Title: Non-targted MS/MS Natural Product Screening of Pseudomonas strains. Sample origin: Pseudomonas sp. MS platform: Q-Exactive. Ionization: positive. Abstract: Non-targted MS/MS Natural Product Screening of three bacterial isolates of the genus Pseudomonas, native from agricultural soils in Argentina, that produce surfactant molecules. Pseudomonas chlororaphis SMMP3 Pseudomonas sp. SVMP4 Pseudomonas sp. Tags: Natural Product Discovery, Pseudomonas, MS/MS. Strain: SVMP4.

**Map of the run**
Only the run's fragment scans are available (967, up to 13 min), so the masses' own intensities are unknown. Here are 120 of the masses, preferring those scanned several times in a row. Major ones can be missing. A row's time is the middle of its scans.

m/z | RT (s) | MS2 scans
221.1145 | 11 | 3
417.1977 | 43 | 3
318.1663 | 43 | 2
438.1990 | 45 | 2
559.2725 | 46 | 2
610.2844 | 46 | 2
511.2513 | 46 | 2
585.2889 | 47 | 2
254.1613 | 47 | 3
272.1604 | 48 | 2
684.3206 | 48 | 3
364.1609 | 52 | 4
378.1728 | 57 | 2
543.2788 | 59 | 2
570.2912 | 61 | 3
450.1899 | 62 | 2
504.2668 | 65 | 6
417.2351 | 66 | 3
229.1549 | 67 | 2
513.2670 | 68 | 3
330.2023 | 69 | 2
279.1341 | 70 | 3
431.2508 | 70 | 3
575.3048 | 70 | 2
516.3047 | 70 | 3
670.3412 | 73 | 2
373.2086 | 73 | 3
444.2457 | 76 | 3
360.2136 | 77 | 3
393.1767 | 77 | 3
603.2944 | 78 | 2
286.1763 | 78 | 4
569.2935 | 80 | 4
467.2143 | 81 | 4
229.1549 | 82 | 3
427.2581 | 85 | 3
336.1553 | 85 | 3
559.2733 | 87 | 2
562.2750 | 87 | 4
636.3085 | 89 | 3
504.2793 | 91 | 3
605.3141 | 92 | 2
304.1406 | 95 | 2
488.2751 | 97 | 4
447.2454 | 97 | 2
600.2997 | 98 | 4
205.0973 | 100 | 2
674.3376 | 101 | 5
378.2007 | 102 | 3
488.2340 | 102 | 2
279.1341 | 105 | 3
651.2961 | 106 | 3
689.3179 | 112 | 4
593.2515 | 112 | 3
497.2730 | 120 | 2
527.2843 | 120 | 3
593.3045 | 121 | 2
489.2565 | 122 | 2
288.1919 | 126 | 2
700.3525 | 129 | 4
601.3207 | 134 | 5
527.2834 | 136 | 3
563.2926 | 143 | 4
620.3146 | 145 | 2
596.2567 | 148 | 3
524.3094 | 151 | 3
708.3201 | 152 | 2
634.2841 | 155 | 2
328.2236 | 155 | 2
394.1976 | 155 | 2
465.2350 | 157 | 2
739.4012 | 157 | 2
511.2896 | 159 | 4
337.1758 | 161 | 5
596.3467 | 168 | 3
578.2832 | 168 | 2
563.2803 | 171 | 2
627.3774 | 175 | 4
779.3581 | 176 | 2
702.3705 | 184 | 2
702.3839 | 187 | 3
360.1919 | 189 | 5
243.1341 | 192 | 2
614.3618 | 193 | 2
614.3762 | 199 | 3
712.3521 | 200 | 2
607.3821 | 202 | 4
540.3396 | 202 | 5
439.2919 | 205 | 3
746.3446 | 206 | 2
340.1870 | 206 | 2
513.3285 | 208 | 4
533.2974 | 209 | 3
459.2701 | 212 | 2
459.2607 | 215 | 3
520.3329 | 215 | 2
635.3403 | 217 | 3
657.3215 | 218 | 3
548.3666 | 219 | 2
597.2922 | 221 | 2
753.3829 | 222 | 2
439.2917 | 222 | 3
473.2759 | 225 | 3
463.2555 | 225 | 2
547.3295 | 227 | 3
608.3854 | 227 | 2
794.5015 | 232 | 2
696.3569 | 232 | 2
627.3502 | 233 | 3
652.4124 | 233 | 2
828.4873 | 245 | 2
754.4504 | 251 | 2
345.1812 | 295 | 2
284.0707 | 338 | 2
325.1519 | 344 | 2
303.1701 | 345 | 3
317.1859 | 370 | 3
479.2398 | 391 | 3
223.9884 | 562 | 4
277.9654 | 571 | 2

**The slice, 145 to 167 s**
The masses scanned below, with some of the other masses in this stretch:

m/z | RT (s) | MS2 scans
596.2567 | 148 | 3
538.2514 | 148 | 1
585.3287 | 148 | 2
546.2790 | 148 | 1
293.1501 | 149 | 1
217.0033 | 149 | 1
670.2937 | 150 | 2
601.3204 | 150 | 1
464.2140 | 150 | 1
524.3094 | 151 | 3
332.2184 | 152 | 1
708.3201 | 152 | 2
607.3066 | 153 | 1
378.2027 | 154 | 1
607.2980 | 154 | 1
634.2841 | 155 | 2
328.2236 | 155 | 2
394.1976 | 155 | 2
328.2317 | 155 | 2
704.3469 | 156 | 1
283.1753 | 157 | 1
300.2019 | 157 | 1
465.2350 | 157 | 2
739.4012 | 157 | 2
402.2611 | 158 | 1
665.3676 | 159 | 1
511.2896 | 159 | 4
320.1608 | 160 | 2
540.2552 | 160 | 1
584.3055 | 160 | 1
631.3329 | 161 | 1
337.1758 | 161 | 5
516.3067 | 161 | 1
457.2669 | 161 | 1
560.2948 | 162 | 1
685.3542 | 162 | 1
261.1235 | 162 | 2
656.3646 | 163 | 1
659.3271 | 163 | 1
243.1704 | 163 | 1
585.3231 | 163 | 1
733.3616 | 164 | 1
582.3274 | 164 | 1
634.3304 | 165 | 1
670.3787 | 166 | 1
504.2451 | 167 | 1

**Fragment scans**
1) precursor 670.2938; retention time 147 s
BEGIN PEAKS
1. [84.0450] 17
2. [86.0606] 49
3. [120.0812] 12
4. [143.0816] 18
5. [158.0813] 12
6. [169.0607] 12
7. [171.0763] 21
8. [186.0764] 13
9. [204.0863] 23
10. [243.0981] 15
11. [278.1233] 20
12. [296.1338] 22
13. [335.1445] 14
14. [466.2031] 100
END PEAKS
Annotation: By mass alone: 171.0763 C7H11N2O3+, 169.0607 C7H9N2O3+, 158.0813 C7H12NO3+, 143.0816 C6H11N2O2+, 120.0812 C8H10N+, 86.0606 C4H8NO+, 84.0450 C4H6NO+. Commonly read as 84.0450 (glutamate or glutamine fragment), though other structures fit.

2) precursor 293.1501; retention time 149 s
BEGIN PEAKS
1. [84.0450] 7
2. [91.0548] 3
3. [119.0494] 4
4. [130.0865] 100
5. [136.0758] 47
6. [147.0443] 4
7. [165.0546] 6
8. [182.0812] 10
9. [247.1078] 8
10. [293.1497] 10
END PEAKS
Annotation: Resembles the [M+H]+ spectrum of tyrosyl-proline (NC(Cc1ccc(O)cc1)C(=O)N1CCCC1C(=O)O, m/z 279.1339); the precursor differs by +CH2. 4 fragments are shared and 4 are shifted. Ion C15H21N2O4+, neutral C15H20N2O4. Most simply one more CH2 (methylated form or homolog), position undetermined. The formula is firmer than the structure.
Assigned peaks: 84.0450 C4H6NO+ | 91.0548 C7H7+ | 119.0494 C8H7O+ | 130.0865 C6H12NO2+ | 136.0758 C8H10NO+ | 147.0443 C9H7O2+ | 293.1497 C15H21N2O4+ precursor

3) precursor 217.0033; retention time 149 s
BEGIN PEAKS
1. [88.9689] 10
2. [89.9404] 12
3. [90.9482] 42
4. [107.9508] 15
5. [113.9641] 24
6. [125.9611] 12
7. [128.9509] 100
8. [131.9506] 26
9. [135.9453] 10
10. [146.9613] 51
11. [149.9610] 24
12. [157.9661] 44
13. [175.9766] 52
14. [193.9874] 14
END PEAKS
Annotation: Reads as inorganic or metal-containing ion.

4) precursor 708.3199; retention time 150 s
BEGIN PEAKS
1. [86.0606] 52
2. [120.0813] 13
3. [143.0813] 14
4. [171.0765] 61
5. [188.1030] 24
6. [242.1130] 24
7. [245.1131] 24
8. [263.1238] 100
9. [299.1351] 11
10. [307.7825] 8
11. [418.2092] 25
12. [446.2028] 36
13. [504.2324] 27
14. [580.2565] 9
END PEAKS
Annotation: By mass alone: 171.0765 C7H11N2O3+, 143.0813 C6H11N2O2+, 120.0813 C8H10N+, 86.0606 C4H8NO+.

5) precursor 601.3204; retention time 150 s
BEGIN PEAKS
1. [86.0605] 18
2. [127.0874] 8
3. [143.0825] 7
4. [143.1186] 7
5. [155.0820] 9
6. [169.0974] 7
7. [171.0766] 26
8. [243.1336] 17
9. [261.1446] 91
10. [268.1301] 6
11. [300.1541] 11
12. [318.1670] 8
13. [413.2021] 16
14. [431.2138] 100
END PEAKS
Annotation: By mass alone: 171.0766 C7H11N2O3+, 169.0974 C8H13N2O2+, 155.0820 C7H11N2O2+, 143.1186 C7H15N2O+, 86.0605 C4H8NO+.

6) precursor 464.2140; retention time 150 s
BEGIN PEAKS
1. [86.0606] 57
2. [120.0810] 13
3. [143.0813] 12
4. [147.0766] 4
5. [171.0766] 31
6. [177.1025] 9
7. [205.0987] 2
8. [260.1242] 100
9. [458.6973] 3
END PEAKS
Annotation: Ion C21H30N5O7+, likely [M+H]+ of C21H29N5O7; structure open.
Assigned peaks: 86.0606 C4H8NO+ | 120.0810 C8H10N+ | 143.0813 C6H11N2O2+ | 171.0766 C7H11N2O3+ | 177.1025 C10H13N2O+ | 260.1242 C10H18N3O5+
Candidates for C21H29N5O7 [M+H]+, with the chance of each: CC(NC(=O)CNC(=O)C1CC(O)CN1C(=O)C(Cc1ccccc1)NC(=O)CN)C(=O)O (in silico): 0.22 | not listed: 0.78

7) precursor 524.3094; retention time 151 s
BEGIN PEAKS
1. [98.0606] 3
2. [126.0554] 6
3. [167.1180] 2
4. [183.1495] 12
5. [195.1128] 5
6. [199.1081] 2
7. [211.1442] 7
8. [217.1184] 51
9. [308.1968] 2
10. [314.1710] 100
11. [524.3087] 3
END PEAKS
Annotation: Ion C25H42N5O7+, likely [M+H]+ of C25H41N5O7; structure open. Likely class: Polypeptides.
Assigned peaks: 126.0554 C6H8NO2+ | 183.1495 C10H19N2O+ | 195.1128 C10H15N2O2+ | 211.1442 C11H19N2O2+ | 217.1184 C9H17N2O4+ | 314.1710 C14H24N3O5+ | 524.3087 C25H42N5O7+ precursor
Candidates for C25H41N5O7 [M+H]+, with the chance of each: CCC(C)C(NC(=O)C1CCCN1)C(=O)N1CCCC1C(=O)N1CCCC1C(=O)NC(C(=O)O)C(C)O (in silico): 0.16 | CC(C)CC(NC(=O)C1CCCN1)C(=O)N1CCCC1C(=O)N1CCCC1C(=O)NC(C(=O)O)C(C)O (in silico): 0.08 | not listed: 0.76

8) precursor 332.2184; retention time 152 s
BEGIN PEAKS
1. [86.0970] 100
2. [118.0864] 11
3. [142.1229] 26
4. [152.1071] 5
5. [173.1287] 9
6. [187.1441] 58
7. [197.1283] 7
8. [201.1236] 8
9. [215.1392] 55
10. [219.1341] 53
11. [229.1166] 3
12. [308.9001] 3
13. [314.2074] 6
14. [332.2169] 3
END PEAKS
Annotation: Ion C15H30N3O5+, likely [M+H]+ of C15H29N3O5; structure open.
Assigned peaks: 86.0970 C5H12N+ | 118.0864 C5H12NO2+ | 142.1229 C8H16NO+ | 152.1071 C9H14NO+ | 173.1287 C8H17N2O2+ | 187.1441 C9H19N2O2+ | 197.1283 C10H17N2O2+ | 201.1236 C9H17N2O3+ | 215.1392 C10H19N2O3+ | 219.1341 C9H19N2O4+ | 314.2074 C15H28N3O4+ loss of H2O | 332.2169 C15H30N3O5+ precursor
Candidates for C15H29N3O5 [M+H]+, with the chance of each: Ile-Thr-Val, CCC(C)C(N)C(=O)NC(C(=O)NC(C(=O)O)C(C)C)C(C)O: 0.28 | Leu-Thr-Val, CC(C)CC(N)C(=O)NC(C(=O)NC(C(=O)O)C(C)C)C(C)O: 0.18 | not listed: 0.54

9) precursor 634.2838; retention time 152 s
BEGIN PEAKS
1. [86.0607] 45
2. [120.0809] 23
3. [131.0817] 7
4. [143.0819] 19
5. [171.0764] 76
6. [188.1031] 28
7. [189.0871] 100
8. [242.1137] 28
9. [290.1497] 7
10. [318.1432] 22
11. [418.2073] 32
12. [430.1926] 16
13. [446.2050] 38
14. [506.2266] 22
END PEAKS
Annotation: Ion C28H40N7O10+, likely [M+H]+ of C28H39N7O10; structure open.
Assigned peaks: 86.0607 C4H8NO+ | 120.0809 C8H10N+ | 131.0817 C5H11N2O2+ | 143.0819 C6H11N2O2+ | 171.0764 C7H11N2O3+ | 188.1031 C7H14N3O3+ | 189.0871 C7H13N2O4+ | 242.1137 C10H16N3O4+ | 290.1497 C15H20N3O3+ | 418.2073 C19H32NO9+ | 430.1926 C17H28N5O8+ | 446.2050 C21H28N5O6+

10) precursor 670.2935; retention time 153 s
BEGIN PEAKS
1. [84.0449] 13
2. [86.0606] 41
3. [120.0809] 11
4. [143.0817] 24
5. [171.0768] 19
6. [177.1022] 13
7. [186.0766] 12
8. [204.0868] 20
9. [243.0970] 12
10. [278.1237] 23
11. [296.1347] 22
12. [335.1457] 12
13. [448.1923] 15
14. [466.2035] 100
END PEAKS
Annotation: Candidate ion formulas, none certain: C29H44N5O13+ 0.11. By mass alone: 171.0768 C7H11N2O3+, 143.0817 C6H11N2O2+, 120.0809 C8H10N+, 86.0606 C4H8NO+, 84.0449 C4H6NO+.

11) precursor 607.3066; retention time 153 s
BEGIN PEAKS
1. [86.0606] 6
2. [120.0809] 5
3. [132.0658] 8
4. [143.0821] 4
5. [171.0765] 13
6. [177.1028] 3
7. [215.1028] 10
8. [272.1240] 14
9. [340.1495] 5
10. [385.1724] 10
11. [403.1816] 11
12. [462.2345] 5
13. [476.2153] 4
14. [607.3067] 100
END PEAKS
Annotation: By mass alone: 171.0765 C7H11N2O3+, 143.0821 C6H11N2O2+, 132.0658 C5H10NO3+, 120.0809 C8H10N+, 86.0606 C4H8NO+. Commonly read as 120.0809 (phenylalanine immonium), though other structures fit.

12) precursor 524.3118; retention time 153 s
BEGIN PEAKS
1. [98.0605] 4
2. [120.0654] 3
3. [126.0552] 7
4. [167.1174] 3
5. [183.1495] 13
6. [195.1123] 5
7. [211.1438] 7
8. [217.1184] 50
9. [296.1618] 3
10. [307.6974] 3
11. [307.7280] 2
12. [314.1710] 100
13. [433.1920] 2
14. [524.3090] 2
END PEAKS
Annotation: Candidate ion formulas, none certain: C30H42N3O5+ 0.47. By mass alone: 126.0552 C6H8NO2+.

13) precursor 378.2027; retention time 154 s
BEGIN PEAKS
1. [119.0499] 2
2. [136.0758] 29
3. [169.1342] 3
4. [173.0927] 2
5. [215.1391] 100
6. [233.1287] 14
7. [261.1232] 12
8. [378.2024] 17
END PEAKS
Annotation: [M+H]+ of C19H27N3O5; probably Tyr-Pro-Val, CC(C)C(NC(=O)C1CCCN1C(=O)C(N)Cc1ccc(O)cc1)C(=O)O or a near isomer. Likely class: Carboxylic acids and derivatives.
Assigned peaks: 136.0758 C8H10NO+ | 215.1391 C10H19N2O3+ | 233.1287 C13H17N2O2+ | 261.1232 C14H17N2O3+ | 378.2024 C19H28N3O5+ precursor

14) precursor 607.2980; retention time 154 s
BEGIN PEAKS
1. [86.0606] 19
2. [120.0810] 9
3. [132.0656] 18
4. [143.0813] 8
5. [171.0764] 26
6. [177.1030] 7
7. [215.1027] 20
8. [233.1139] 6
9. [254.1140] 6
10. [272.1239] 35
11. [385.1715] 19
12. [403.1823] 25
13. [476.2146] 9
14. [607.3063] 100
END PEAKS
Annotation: Candidate ion formulas, none certain: C29H43N4O10+ 0.10. By mass alone: 171.0764 C7H11N2O3+, 143.0813 C6H11N2O2+, 132.0656 C5H10NO3+, 120.0810 C8H10N+, 86.0606 C4H8NO+. Commonly read as 120.0810 (phenylalanine immonium), though other structures fit.

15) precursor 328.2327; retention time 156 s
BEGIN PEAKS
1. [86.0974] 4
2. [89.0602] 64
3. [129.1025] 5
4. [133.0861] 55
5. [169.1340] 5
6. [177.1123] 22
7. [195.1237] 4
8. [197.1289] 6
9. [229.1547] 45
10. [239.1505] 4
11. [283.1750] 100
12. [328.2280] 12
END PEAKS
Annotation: [M+NH4]+ of C14H30O7; best candidate, uncertain: CCOCCOCCOCCOCCOCCOCCO. Likely class: Organooxygen compounds.
Assigned peaks: 89.0602 C4H9O2+ | 133.0861 C6H13O3+ | 177.1123 C8H17O4+ | 283.1750 C12H27O7+ loss of C2H7N
Candidates for C14H30O7 [M+NH4]+, with the chance of each: CCOCCOCCOCCOCCOCCOCCO: 0.61 | not listed: 0.39

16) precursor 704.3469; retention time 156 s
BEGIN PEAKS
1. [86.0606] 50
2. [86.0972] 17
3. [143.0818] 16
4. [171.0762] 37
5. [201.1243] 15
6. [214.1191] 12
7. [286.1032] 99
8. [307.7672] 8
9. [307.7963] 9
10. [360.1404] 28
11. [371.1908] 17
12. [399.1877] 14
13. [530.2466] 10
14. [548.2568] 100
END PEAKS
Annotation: By mass alone: 171.0762 C7H11N2O3+, 143.0818 C6H11N2O2+, 86.0606 C4H8NO+.

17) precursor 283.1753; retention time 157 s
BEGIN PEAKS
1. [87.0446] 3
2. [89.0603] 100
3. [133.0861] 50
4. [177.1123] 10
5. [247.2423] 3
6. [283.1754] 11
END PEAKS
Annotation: Putatively Hexaethylene glycol (C12H26O7, [M+H]+): OCCOCCOCCOCCOCCOCCO Regioisomers cannot be ruled out by MS2.
Assigned peaks: 87.0446 C4H7O2+ | 89.0603 C4H9O2+ (*CCOCCO) | 133.0861 C6H13O3+ (*CCOCCOCCO) | 177.1123 C8H17O4+ (*CCOCCOCCOCCO) | 283.1754 C12H27O7+ precursor

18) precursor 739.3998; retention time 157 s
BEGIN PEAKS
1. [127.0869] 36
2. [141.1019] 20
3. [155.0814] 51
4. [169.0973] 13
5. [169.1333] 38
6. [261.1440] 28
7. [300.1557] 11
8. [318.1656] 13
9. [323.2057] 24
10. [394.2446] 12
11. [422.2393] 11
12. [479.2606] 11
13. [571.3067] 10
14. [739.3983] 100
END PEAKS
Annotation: By mass alone: 169.1333 C9H17N2O+, 169.0973 C8H13N2O2+, 155.0814 C7H11N2O2+, 141.1019 C7H13N2O+, 127.0869 C6H11N2O+.

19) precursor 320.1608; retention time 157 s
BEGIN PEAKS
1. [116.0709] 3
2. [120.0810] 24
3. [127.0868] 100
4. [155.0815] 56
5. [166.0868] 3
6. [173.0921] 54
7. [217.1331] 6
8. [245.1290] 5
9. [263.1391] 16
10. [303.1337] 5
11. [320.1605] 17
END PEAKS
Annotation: Tentatively Gly-Pro-Phe, NCC(=O)N1CCCC1C(=O)NC(Cc1ccccc1)C(=O)O or a related isomer (C16H21N3O4, [M+H]+).
Assigned peaks: 120.0810 C8H10N+ | 127.0868 C6H11N2O+ | 155.0815 C7H11N2O2+ | 173.0921 C7H13N2O3+ | 217.1331 C13H17N2O+ | 245.1290 C14H17N2O2+ loss of C2H5NO2 | 263.1391 C14H19N2O3+ loss of C2H3NO | 303.1337 C16H19N2O4+ loss of NH3 | 320.1605 C16H22N3O4+ precursor
Candidates for C16H21N3O4 [M+H]+, with the chance of each: Gly-Pro-Phe, NCC(=O)N1CCCC1C(=O)NC(Cc1ccccc1)C(=O)O: 0.39 | not listed: 0.61

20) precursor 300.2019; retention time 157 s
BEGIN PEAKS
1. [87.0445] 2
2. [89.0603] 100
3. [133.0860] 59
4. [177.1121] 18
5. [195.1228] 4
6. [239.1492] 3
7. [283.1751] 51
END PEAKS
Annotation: Elutes with scan 17, and together they fit one molecule, C12H26O7, as [M+H]+ there and [M+NH4]+ here. Hexaethylene glycol, OCCOCCOCCOCCOCCOCCO; C12H26O7, [M+NH4]+. No standard was run. Likely class: Organooxygen compounds.
Assigned peaks: 89.0603 C4H9O2+ (*CCOCCO) | 133.0860 C6H13O3+ (*CCOCCOCCO) | 195.1228 C8H19O5+ (*OCCOCCOCCOCCO) | 283.1751 C12H27O7+ loss of NH3
Candidates for C12H26O7 [M+NH4]+, with the chance of each: Hexaethylene glycol, OCCOCCOCCOCCOCCOCCO: 0.95 | not listed: 0.05

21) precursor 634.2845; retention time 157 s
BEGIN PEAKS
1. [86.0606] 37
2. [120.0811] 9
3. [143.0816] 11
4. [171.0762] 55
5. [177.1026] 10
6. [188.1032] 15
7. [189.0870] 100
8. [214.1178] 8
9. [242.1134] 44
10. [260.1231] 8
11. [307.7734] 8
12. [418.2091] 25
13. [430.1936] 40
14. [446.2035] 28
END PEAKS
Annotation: Ion C28H40N7O10+, likely [M+H]+ of C28H39N7O10; structure open. This scan alone may not settle the call.
Assigned peaks: 86.0606 C4H8NO+ | 120.0811 C8H10N+ | 143.0816 C6H11N2O2+ | 171.0762 C7H11N2O3+ | 177.1026 C10H13N2O+ | 188.1032 C7H14N3O3+ | 189.0870 C7H13N2O4+ | 242.1134 C10H16N3O4+ | 418.2091 C20H28N5O5+ | 430.1936 C17H28N5O8+

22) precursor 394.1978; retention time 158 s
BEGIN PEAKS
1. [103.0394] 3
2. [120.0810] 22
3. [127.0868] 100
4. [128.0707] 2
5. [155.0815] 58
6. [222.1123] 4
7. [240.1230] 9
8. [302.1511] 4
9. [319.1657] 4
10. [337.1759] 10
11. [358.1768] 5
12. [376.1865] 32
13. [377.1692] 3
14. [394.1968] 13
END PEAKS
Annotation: Ion C19H28N3O6+, likely [M+H]+ of C19H27N3O6; structure open. Likely class: Polypeptides.
Assigned peaks: 120.0810 C8H10N+ | 127.0868 C6H11N2O+ | 155.0815 C7H11N2O2+ | 222.1123 C12H16NO3+ | 240.1230 C12H18NO4+ | 337.1759 C17H25N2O5+ loss of C2H3NO | 358.1768 C19H24N3O4+ loss of 2 H2O | 376.1865 C19H26N3O5+ loss of H2O | 394.1968 C19H28N3O6+ precursor
Candidates for C19H27N3O6 [M+H]+, with the chance of each: NCC(=O)N1CCCC1C(=O)NC(Cc1ccccc1)C(=O)OCC(O)CO (in silico): 0.20 | not listed: 0.80

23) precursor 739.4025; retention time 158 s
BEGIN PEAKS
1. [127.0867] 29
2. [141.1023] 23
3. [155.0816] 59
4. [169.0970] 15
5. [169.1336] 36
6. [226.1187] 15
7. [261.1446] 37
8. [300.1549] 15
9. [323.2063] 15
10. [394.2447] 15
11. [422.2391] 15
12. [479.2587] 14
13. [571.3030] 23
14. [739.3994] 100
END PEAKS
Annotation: By mass alone: 169.1336 C9H17N2O+, 169.0970 C8H13N2O2+, 155.0816 C7H11N2O2+, 141.1023 C7H13N2O+, 127.0867 C6H11N2O+.

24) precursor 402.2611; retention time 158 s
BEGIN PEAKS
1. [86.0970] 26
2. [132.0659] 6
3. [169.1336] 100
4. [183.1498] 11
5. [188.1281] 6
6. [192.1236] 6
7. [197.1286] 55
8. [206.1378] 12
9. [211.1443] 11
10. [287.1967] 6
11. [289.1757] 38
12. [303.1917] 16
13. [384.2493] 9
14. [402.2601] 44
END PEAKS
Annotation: Tentative composition C19H36N3O6+.
Assigned peaks: 86.0970 C5H12N+ | 132.0659 C5H10NO3+ | 169.1336 C9H17N2O+ | 183.1498 C10H19N2O+ | 188.1281 C9H18NO3+ | 192.1236 C8H18NO4+ | 197.1286 C10H17N2O2+ | 211.1443 C11H19N2O2+ | 287.1967 C14H27N2O4+ | 289.1757 C13H25N2O5+ | 303.1917 C14H27N2O5+ loss of C5H9NO | 384.2493 C19H34N3O5+ loss of H2O | 402.2601 C19H36N3O6+ precursor

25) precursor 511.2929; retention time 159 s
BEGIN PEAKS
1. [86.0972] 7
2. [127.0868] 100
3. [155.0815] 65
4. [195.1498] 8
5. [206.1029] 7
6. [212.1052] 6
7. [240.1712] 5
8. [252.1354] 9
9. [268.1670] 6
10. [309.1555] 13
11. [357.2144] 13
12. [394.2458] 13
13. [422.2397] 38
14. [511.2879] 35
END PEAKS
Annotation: By mass alone: 155.0815 C7H11N2O2+, 127.0868 C6H11N2O+.

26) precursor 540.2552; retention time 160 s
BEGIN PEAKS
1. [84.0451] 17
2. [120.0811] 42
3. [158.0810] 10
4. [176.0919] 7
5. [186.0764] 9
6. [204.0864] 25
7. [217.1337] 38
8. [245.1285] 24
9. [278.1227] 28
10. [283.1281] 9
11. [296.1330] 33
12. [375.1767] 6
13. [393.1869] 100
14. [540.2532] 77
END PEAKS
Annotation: By mass alone: 158.0810 C7H12NO3+, 120.0811 C8H10N+. Commonly read as 120.0811 (phenylalanine immonium), though other structures fit.

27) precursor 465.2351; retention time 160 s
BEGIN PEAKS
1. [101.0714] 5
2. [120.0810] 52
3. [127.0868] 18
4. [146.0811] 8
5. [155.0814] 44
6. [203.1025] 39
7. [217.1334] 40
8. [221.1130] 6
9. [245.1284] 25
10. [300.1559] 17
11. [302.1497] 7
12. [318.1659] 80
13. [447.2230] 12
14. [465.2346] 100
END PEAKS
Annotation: Ion C22H33N4O7+, likely [M+H]+ of C22H32N4O7; structure open. Likely class: Polypeptides.
Assigned peaks: 101.0714 C4H9N2O+ | 120.0810 C8H10N+ | 127.0868 C6H11N2O+ | 146.0811 C6H12NO3+ | 155.0814 C7H11N2O2+ | 203.1025 C8H15N2O4+ | 217.1334 C13H17N2O+ | 221.1130 C8H17N2O5+ | 245.1284 C14H17N2O2+ | 300.1559 C13H22N3O5+ | 302.1497 C16H20N3O3+ | 318.1659 C13H24N3O6+ | 465.2346 C22H33N4O7+ precursor
Candidates for C22H32N4O7 [M+H]+, with the chance of each: CC(NC(=O)CNC(=O)C1CCCN1C(=O)C(N)Cc1ccccc1)C(=O)OCC(O)CO (in silico): 0.13 | not listed: 0.87

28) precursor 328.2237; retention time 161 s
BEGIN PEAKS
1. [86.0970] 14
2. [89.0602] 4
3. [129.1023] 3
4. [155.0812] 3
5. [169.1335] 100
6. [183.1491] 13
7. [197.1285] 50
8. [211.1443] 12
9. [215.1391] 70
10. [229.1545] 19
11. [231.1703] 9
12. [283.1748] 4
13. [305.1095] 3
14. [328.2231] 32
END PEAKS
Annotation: Ion C16H30N3O4+, likely [M+H]+ of C16H29N3O4; structure open.
Assigned peaks: 86.0970 C5H12N+ | 169.1335 C9H17N2O+ | 183.1491 C10H19N2O+ | 197.1285 C10H17N2O2+ | 211.1443 C11H19N2O2+ | 215.1391 C10H19N2O3+ | 229.1545 C11H21N2O3+ loss of C5H9NO | 231.1703 C11H23N2O3+ loss of C5H7NO | 328.2231 C16H30N3O4+ precursor

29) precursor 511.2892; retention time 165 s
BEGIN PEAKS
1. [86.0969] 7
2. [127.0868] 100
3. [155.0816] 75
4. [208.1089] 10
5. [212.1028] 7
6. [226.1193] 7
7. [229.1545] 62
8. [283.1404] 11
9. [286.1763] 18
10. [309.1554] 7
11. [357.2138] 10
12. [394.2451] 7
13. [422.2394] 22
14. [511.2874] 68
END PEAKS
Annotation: Ion C23H39N6O7+, likely [M+H]+ of C23H38N6O7; structure open.
Assigned peaks: 86.0969 C5H12N+ | 127.0868 C6H11N2O+ | 155.0816 C7H11N2O2+ | 208.1089 C10H14N3O2+ | 212.1028 C9H14N3O3+ | 226.1193 C10H16N3O3+ | 229.1545 C11H21N2O3+ | 283.1404 C12H19N4O4+ | 286.1763 C13H24N3O4+ | 309.1554 C14H21N4O4+ | 357.2138 C16H29N4O5+ | 394.2451 C19H32N5O4+ | 422.2394 C20H32N5O5+ loss of C3H7NO2 | 511.2874 C23H39N6O7+ precursor

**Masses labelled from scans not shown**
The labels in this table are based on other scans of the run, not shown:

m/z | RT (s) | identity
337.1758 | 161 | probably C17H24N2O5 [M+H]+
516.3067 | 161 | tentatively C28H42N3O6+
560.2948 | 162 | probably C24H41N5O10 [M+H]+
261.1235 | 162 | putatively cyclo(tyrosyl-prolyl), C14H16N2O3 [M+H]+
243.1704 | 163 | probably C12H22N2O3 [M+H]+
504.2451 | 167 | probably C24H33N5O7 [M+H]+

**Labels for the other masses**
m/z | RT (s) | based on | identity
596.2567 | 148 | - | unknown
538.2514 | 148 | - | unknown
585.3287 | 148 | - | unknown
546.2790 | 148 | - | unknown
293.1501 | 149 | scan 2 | probably C15H20N2O4 [M+H]+
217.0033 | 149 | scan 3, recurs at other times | probably an inorganic or metal-containing ion (perhaps background, or a peak's tail)
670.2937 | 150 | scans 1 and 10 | unknown
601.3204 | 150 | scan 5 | unknown
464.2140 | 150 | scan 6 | probably C21H29N5O7 [M+H]+
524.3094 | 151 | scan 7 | probably C25H41N5O7 [M+H]+
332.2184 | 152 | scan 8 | probably C15H29N3O5 [M+H]+
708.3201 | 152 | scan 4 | unknown
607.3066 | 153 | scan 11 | unknown
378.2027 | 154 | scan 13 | likely Tyr-Pro-Val or an isomer, C19H27N3O5 [M+H]+
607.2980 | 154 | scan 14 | unknown
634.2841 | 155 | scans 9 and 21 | probably C28H39N7O10 [M+H]+
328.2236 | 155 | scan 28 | probably C16H29N3O4 [M+H]+
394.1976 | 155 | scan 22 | probably C19H27N3O6 [M+H]+
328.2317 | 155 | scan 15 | tentatively CCOCCOCCOCCOCCOCCOCCO, C14H30O7 [M+NH4]+, usually a lab contaminant
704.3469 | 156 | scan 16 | unknown
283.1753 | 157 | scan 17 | putatively Hexaethylene glycol, C12H26O7 [M+H]+, usually a lab contaminant
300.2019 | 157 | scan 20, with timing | probably [M+NH4]+ of the molecule that gives 283.1753 (putatively Hexaethylene glycol), usually a lab contaminant
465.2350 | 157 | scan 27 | probably C22H32N4O7 [M+H]+
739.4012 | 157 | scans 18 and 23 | unknown
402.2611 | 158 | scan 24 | tentatively C19H36N3O6+
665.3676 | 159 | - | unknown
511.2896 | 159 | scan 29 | probably C23H38N6O7 [M+H]+
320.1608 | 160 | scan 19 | tentatively Gly-Pro-Phe or an isomer, C16H21N3O4 [M+H]+
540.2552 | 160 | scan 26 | unknown
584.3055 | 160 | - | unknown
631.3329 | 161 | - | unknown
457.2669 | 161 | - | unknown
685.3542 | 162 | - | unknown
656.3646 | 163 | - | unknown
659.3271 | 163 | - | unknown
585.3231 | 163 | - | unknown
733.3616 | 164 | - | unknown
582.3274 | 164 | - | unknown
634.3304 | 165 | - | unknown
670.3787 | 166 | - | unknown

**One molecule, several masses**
- At 157 s, 2 masses probably come from one molecule, putatively Hexaethylene glycol (C12H26O7), usually a lab contaminant: 283.1753 [M+H]+ and 300.2019 [M+NH4]+.